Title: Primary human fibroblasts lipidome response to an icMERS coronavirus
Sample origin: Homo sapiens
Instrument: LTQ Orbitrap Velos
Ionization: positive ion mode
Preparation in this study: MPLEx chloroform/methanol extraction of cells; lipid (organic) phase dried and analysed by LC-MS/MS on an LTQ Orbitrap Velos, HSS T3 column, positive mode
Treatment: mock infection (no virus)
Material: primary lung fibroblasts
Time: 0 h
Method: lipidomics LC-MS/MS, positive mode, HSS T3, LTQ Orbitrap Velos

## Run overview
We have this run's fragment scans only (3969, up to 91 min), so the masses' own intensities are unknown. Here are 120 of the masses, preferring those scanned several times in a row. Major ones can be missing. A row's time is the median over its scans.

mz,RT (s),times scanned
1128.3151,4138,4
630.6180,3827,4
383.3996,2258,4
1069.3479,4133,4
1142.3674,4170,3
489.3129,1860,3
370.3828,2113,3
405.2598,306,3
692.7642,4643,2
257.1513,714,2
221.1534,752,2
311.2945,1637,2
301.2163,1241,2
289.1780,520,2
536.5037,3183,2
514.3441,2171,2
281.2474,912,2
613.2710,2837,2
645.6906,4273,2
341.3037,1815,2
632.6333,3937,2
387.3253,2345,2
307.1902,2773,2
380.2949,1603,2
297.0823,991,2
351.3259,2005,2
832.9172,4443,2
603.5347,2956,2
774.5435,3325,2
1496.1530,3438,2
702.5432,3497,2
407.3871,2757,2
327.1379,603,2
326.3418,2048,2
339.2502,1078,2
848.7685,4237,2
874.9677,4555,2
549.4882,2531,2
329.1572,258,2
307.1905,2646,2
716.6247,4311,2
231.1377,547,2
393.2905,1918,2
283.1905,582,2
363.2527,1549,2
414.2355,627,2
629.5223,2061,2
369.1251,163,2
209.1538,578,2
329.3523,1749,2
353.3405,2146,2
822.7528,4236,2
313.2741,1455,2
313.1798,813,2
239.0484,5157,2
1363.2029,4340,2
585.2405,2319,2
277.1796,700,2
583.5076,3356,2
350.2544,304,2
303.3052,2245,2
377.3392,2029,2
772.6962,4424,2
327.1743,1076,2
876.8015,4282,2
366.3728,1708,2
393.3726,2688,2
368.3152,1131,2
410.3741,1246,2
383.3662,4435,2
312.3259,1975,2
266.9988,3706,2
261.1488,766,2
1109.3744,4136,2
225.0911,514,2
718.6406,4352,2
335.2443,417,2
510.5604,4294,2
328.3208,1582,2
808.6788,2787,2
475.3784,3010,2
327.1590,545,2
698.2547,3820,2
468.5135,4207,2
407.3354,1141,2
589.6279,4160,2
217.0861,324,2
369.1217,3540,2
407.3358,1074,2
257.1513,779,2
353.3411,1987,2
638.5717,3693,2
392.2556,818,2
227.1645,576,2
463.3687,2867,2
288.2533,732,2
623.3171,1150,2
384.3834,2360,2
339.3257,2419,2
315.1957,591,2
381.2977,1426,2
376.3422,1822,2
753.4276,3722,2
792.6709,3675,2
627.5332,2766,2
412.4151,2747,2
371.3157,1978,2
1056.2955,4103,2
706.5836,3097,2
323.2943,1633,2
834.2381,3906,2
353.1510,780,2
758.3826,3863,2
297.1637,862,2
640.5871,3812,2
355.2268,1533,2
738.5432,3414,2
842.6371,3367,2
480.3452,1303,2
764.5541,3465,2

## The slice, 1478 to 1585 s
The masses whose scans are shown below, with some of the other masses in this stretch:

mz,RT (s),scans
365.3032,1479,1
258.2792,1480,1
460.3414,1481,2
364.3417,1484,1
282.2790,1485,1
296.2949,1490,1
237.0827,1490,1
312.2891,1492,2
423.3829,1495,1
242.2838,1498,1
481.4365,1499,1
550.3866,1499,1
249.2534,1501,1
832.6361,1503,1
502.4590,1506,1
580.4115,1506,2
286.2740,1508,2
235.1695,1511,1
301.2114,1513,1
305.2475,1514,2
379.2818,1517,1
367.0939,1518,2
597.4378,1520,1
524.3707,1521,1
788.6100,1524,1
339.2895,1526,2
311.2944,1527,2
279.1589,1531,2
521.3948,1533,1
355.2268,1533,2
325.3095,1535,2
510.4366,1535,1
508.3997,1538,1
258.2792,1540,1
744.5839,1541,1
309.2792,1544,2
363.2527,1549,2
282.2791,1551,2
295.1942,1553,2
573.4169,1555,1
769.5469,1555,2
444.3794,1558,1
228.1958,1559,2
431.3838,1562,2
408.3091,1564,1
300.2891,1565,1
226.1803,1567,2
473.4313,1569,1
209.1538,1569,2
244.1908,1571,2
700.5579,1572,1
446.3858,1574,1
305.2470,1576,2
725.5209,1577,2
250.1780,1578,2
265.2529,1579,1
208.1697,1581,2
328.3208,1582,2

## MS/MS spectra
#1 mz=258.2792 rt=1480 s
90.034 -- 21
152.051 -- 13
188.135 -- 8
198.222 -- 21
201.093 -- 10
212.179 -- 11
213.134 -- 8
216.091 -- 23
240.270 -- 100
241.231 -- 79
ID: Ion formula probably C16H36NO+.

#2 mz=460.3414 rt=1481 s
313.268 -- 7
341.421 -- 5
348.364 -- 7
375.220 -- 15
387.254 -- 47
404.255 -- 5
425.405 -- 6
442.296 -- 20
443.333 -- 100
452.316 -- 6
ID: Ion formula probably C28H46NO4+. Much of the strong signal is not assigned to this ion.

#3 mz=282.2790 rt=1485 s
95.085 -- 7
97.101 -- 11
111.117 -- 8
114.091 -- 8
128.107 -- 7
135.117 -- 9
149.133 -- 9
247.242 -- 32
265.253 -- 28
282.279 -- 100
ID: Tentatively the lipid FA 18:1 amide (C18H35NO, [M+H]+).
Fragment ions: 95.085 C7H11+ (C11H25NO lost); 97.101 C7H13+ (C11H23NO lost); 111.117 C8H15+ (C10H21NO lost); 114.091 C6H12NO+ (C12H24 lost); 128.107 C7H14NO+ (C11H22 lost); 135.117 C10H15+; 149.133 C11H17+; 247.242 C18H31+ (H2O + NH3 lost); 265.253 C18H33O+ (NH3 lost); 282.279 C18H36NO+ precursor

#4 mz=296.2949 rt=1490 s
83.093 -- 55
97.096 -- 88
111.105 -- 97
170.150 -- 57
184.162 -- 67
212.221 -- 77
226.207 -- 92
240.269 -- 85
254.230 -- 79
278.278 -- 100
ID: Composition C19H38NO+; not identified further. This scan alone may not settle the call. Much of the strong signal is not assigned to this ion.

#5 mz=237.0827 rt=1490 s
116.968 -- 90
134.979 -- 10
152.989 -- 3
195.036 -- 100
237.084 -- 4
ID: Reads as inorganic or metal-containing ion.

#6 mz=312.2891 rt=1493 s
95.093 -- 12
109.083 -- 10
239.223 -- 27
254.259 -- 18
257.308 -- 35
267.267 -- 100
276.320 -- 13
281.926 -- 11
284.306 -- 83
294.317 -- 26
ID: Ion formula probably C19H38NO2+. Much of the strong signal is not assigned to this ion.

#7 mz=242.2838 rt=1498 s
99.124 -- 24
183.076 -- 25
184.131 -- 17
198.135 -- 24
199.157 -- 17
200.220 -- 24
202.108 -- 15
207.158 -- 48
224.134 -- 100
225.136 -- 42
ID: Ion formula probably C16H36N+. Much of the strong signal is not assigned to this ion.

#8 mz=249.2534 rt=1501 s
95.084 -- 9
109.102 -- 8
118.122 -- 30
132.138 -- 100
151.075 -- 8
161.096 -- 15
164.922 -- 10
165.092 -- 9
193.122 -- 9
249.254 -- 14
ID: Small ions: 132.138 C7H18NO+, 118.122 C6H16NO+. No confident formula. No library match.

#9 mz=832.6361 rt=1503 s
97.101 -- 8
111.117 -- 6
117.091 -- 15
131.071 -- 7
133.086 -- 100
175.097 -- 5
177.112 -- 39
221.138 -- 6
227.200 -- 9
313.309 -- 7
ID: [M+NH4]+ of C42H86O14; a weak lead is CCCCCCCCCCCCCCCCOCCOCCOCCOCCOCCOCCOCCOCCOCCOCCOCCOCCOCCO or something close to it. Likely class: Organooxygen compounds.
Fragment ions: 97.101 C7H13+; 111.117 C8H15+; 117.091 C6H13O2+; 131.071 C6H11O3+; 133.086 C6H13O3+; 175.097 C8H15O4+; 177.112 C8H17O4+; 221.138 C10H21O5+; 227.200 C14H27O2+; 313.309 C20H41O2+
Ranked candidates for C42H86O14 [M+NH4]+: CCCCCCCCCCCCCCCCOCCOCCOCCOCCOCCOCCOCCOCCOCCOCCOCCOCCOCCO: 0.48; none of these: 0.52

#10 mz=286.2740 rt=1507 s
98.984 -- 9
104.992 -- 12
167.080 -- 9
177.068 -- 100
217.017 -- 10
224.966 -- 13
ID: Ion formula probably C17H36NO2+.

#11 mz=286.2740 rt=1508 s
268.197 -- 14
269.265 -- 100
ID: Ion formula probably C17H36NO2+. Much of the strong signal is not assigned to this ion.

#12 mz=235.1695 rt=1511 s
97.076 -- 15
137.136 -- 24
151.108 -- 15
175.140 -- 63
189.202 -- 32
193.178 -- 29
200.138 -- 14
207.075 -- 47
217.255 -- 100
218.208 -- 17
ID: No confident formula. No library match.

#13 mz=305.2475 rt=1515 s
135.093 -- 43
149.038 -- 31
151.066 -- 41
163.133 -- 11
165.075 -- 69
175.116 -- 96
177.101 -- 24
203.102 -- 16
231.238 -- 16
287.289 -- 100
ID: Composition C20H33O2+; not identified further. This scan alone may not settle the call. Much of the strong signal is not assigned to this ion.

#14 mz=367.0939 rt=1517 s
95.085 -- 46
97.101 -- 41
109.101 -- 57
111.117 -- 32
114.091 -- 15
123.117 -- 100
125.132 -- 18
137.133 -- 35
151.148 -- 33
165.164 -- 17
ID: Small ions: 151.148 C11H19+, 137.133 C10H17+, 125.132 C9H17+, 123.117 C9H15+, 114.091 C6H12NO+, 111.117 C8H15+, 109.101 C8H13+, 97.101 C7H13+, 95.085 C7H11+. No confident formula. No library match.

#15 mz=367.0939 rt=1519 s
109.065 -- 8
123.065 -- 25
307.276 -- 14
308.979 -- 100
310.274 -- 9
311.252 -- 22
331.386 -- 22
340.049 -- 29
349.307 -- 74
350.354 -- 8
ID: Small ions: 123.065 C4H11O4+, 109.065 C7H9O+. No confident formula. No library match.

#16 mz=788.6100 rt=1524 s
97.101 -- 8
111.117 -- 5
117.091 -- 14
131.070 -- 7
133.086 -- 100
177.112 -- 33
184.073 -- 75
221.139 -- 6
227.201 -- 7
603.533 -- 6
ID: Small ions: 133.086 C6H13O3+, 131.070 C6H11O3+, 117.091 C6H13O2+, 97.101 C7H13+. Possible markers: 133.086 (polyethylene glycol unit). No confident formula. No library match.

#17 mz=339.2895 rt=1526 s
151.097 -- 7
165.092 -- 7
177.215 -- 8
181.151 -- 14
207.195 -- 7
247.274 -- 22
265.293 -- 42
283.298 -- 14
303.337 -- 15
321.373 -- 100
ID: Composition C21H39O3+; not identified further. This scan alone may not settle the call. Much of the strong signal is not assigned to this ion.

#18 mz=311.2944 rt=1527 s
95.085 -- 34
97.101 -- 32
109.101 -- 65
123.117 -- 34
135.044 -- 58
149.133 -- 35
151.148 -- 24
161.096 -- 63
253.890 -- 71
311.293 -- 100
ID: Likely formula C20H38O2 ([M+H]+, ion C20H39O2+).
Fragment ions: 95.085 C7H11+; 97.101 C7H13+; 109.101 C8H13+; 123.117 C9H15+ (C11H24O2 lost); 149.133 C11H17+; 151.148 C11H19+ (C9H20O2 lost); 311.293 C20H39O2+ precursor

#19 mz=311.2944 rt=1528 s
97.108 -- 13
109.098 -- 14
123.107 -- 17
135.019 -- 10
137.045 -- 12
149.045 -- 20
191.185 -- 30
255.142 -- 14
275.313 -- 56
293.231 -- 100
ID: Ion formula probably C20H39O2+. Much of the strong signal is not assigned to this ion.

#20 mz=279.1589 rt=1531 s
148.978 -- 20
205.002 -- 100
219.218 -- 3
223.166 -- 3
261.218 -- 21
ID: Composition C16H23O4+; not identified further. This scan alone may not settle the call. Much of the strong signal is not assigned to this ion.

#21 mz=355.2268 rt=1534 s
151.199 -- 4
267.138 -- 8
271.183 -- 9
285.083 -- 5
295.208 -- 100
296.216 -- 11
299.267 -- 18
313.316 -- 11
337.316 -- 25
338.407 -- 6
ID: Ion formula probably C23H31O3+.

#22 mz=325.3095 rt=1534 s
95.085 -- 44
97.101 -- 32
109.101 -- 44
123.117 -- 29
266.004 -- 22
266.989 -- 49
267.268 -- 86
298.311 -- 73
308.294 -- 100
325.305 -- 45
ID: Composition C21H41O2+; not identified further. This scan alone may not settle the call.

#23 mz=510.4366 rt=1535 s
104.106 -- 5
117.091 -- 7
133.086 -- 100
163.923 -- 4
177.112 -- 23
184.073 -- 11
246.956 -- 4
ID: Likely formula C27H56O7 ([M+NH4]+, ion C27H60NO7+).
Fragment ions: 117.091 C6H13O2+
Ranked candidates for C27H56O7 [M+NH4]+: CCCCCCCCCCCCCCCOCCOCCOCCOCCOCCOCCO: 0.53; CC(C)CCCC(C)CCCC(C)CCOCCOCCOCCOCCOCCOCCO: 0.05; none of these: 0.42

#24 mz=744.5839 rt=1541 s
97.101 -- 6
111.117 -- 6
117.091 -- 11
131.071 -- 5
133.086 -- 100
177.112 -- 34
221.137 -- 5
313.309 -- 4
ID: [M+NH4]+ of C38H78O12; a weak lead is CCCCCCCCCCCCCCCCOCCOCCOCCOCCOCCOCCOCCOCCOCCOCCOCCO or something close to it. Likely class: Organooxygen compounds.
Fragment ions: 97.101 C7H13+; 111.117 C8H15+; 117.091 C6H13O2+; 131.071 C6H11O3+; 133.086 C6H13O3+; 177.112 C8H17O4+
Ranked candidates for C38H78O12 [M+NH4]+: CCCCCCCCCCCCCCCCOCCOCCOCCOCCOCCOCCOCCOCCOCCOCCOCCO: 0.36; none of these: 0.64

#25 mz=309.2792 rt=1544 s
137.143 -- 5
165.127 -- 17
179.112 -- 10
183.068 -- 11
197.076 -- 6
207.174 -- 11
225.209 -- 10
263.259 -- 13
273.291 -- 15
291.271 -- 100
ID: Ion formula probably C20H37O2+.

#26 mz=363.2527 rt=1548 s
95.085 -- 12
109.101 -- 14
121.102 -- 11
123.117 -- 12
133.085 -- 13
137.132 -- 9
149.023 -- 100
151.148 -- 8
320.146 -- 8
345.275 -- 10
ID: Likely formula C22H34O4 ([M+H]+, ion C22H35O4+).
Fragment ions: 95.085 C7H11+; 109.101 C8H13+; 121.102 C9H13+; 123.117 C9H15+; 137.132 C10H17+; 149.023 C8H5O3+; 151.148 C11H19+

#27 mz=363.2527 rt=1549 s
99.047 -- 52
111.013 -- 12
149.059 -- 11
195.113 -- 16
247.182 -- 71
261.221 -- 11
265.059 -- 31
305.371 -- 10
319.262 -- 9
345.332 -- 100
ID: Ion formula probably C22H35O4+. Much of the strong signal is not assigned to this ion.

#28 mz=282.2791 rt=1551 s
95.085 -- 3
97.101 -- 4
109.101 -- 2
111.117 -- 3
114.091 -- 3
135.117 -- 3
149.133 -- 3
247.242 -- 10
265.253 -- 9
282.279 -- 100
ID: Tentatively the lipid FA 18:1 amide (C18H35NO, [M+H]+).
Fragment ions: 95.085 C7H11+ (C11H25NO lost); 97.101 C7H13+ (C11H23NO lost); 109.101 C8H13+ (C10H23NO lost); 111.117 C8H15+ (C10H21NO lost); 114.091 C6H12NO+ (C12H24 lost); 135.117 C10H15+; 149.133 C11H17+; 247.242 C18H31+ (H2O + NH3 lost); 265.253 C18H33O+ (NH3 lost); 282.279 C18H36NO+ precursor

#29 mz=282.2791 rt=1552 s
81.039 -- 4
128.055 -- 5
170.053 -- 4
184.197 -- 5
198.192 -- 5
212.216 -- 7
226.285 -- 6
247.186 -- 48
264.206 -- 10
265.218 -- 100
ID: Ion formula probably C18H36NO+. Much of the strong signal is not assigned to this ion.

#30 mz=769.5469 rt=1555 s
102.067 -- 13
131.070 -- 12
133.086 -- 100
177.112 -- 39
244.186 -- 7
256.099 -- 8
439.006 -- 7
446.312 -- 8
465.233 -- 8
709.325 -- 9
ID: Small ions: 133.086 C6H13O3+, 131.070 C6H11O3+. Possible markers: 133.086 (polyethylene glycol unit). No confident formula. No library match.

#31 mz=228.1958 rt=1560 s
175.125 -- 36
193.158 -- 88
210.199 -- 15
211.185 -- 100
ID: Ion formula probably C13H26NO2+. Much of the strong signal is not assigned to this ion.

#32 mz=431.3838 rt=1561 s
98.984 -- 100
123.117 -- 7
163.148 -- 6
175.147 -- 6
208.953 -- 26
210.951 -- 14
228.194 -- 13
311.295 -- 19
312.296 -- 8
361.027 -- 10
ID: Small ions: 163.148 C12H19+, 123.117 C9H15+. No confident formula. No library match.

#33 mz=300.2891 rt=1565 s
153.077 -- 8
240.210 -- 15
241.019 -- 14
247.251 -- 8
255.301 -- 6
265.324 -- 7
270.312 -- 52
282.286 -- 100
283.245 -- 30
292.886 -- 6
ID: Ion formula probably C18H38NO2+. Much of the strong signal is not assigned to this ion.

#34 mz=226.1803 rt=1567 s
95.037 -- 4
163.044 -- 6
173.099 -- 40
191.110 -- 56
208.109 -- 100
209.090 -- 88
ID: Composition C13H24NO2+; not identified further. This scan alone may not settle the call. Much of the strong signal is not assigned to this ion.

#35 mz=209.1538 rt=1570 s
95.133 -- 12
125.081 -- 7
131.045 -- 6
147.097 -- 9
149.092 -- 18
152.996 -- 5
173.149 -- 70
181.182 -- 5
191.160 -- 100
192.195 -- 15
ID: Composition C13H21O2+; not identified further. This scan alone may not settle the call. Much of the strong signal is not assigned to this ion.

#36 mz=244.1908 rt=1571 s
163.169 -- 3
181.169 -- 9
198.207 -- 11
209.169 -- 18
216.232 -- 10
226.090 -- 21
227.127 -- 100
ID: Ion formula probably C13H26NO3+. This scan alone may not settle the call. Much of the strong signal is not assigned to this ion.

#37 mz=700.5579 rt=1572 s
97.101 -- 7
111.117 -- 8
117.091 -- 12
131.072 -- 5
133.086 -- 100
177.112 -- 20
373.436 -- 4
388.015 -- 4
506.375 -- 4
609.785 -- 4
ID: [M+NH4]+ of C36H74O11; a weak lead is CCCCCCCCCCCCCCCCOCCOCCOCCOCCOCCOCCOCCOCCOCCOCCO or something close to it. Likely class: Organooxygen compounds.
Fragment ions: 97.101 C7H13+; 111.117 C8H15+; 117.091 C6H13O2+; 133.086 C6H13O3+; 177.112 C8H17O4+
Ranked candidates for C36H74O11 [M+NH4]+: CCCCCCCCCCCCCCCCOCCOCCOCCOCCOCCOCCOCCOCCOCCOCCO: 0.35; none of these: 0.65

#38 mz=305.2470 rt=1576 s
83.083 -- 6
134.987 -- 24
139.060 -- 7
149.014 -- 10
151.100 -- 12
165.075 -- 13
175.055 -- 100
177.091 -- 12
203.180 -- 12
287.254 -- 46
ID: Composition C20H33O2+; not identified further. This scan alone may not settle the call. Much of the strong signal is not assigned to this ion.

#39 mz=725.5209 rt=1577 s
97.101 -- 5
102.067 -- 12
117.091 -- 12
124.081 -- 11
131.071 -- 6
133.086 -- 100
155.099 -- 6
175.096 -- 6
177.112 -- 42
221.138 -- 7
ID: Small ions: 133.086 C6H13O3+, 131.071 C6H11O3+, 117.091 C6H13O2+. Possible markers: 133.086 (polyethylene glycol unit). No confident formula. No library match.

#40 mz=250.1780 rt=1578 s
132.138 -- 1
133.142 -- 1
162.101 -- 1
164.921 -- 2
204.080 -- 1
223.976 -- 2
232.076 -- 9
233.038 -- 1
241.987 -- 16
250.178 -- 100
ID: Composition C13H25NNaO2+; not identified further. This ion alone may not settle the call.

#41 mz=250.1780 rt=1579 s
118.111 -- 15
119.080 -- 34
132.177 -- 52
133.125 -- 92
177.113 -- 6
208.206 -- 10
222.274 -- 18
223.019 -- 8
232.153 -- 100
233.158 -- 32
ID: Ion formula probably C13H25NNaO2+. This ion alone may not settle the call. Much of the strong signal is not assigned to this ion.

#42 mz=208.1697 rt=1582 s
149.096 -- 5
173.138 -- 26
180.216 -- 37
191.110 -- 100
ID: Composition C13H22NO+; not identified further. This scan alone may not settle the call. Much of the strong signal is not assigned to this ion.

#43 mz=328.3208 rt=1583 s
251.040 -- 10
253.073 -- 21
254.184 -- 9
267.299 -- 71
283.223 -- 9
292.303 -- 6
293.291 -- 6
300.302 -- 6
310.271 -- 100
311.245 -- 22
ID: Ion formula probably C20H42NO2+. Much of the strong signal is not assigned to this ion.

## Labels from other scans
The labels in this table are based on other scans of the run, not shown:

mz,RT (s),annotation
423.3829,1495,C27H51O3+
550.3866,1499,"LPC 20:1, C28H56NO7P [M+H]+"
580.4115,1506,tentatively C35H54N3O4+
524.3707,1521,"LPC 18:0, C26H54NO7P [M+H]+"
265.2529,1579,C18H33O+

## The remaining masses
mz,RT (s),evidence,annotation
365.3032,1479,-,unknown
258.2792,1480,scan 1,tentatively C16H36NO+
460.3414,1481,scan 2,tentatively C28H46NO4+ (the spectrum may be mixed)
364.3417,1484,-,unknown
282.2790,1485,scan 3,"tentatively FA 18:1 amide, C18H35NO [M+H]+, usually a lab contaminant"
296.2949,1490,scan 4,probably C19H38NO+ (the spectrum may be mixed)
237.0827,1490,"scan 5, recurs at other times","probably an inorganic or metal-containing ion (perhaps background, or a peak's tail)"
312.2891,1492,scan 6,tentatively C19H38NO2+ (the spectrum may be mixed)
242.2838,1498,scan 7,tentatively C16H36N+ (the spectrum may be mixed)
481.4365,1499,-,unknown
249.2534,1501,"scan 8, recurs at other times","unknown (perhaps background, or a peak's tail)"
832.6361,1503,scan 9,"tentatively CCCCCCCCCCCCCCCCOCCOCCOCCOCCOCCOCCOCCOCCOCCOCCOCCOCCOCCO or an isomer, C42H86O14 [M+NH4]+, usually a lab contaminant"
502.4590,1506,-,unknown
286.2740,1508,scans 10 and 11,tentatively C17H36NO2+
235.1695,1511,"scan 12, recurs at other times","unknown (perhaps background, or a peak's tail)"
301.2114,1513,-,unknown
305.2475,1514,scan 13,probably C20H33O2+ (the spectrum may be mixed)
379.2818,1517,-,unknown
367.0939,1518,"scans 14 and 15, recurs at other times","unknown (perhaps background, or a peak's tail)"
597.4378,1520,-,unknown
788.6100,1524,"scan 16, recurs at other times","unknown (perhaps background, or a peak's tail)"
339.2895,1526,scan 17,probably C21H39O3+ (the spectrum may be mixed)
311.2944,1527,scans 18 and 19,probably C20H38O2 [M+H]+
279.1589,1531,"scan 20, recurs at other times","probably C16H23O4+ (the spectrum may be mixed) (perhaps background, or a peak's tail)"
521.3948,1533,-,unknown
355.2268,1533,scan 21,tentatively C23H31O3+
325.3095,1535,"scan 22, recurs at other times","probably C21H41O2+ (perhaps background, or a peak's tail)"
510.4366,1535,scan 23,probably C27H56O7 [M+NH4]+
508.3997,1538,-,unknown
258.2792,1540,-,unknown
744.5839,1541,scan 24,"tentatively CCCCCCCCCCCCCCCCOCCOCCOCCOCCOCCOCCOCCOCCOCCOCCOCCO or an isomer, C38H78O12 [M+NH4]+, usually a lab contaminant"
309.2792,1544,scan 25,tentatively C20H37O2+
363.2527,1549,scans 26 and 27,probably C22H34O4 [M+H]+
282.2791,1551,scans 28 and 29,"tentatively FA 18:1 amide, C18H35NO [M+H]+, usually a lab contaminant"
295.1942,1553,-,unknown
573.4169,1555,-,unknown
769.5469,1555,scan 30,unknown
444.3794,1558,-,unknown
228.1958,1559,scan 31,tentatively C13H26NO2+ (the spectrum may be mixed)
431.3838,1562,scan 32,unknown
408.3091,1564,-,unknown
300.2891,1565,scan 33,tentatively C18H38NO2+ (the spectrum may be mixed)
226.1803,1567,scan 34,probably C13H24NO2+ (the spectrum may be mixed)
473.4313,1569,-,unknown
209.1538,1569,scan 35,probably C13H21O2+ (the spectrum may be mixed)
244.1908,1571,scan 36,tentatively C13H26NO3+ (the spectrum may be mixed)
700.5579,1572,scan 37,"tentatively CCCCCCCCCCCCCCCCOCCOCCOCCOCCOCCOCCOCCOCCOCCOCCO or an isomer, C36H74O11 [M+NH4]+, usually a lab contaminant"
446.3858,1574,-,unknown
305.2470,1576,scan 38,probably C20H33O2+ (the spectrum may be mixed)
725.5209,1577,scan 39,unknown
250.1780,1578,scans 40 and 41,probably C13H25NNaO2+
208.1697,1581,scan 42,probably C13H22NO+ (the spectrum may be mixed)
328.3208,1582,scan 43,tentatively C20H42NO2+ (the spectrum may be mixed)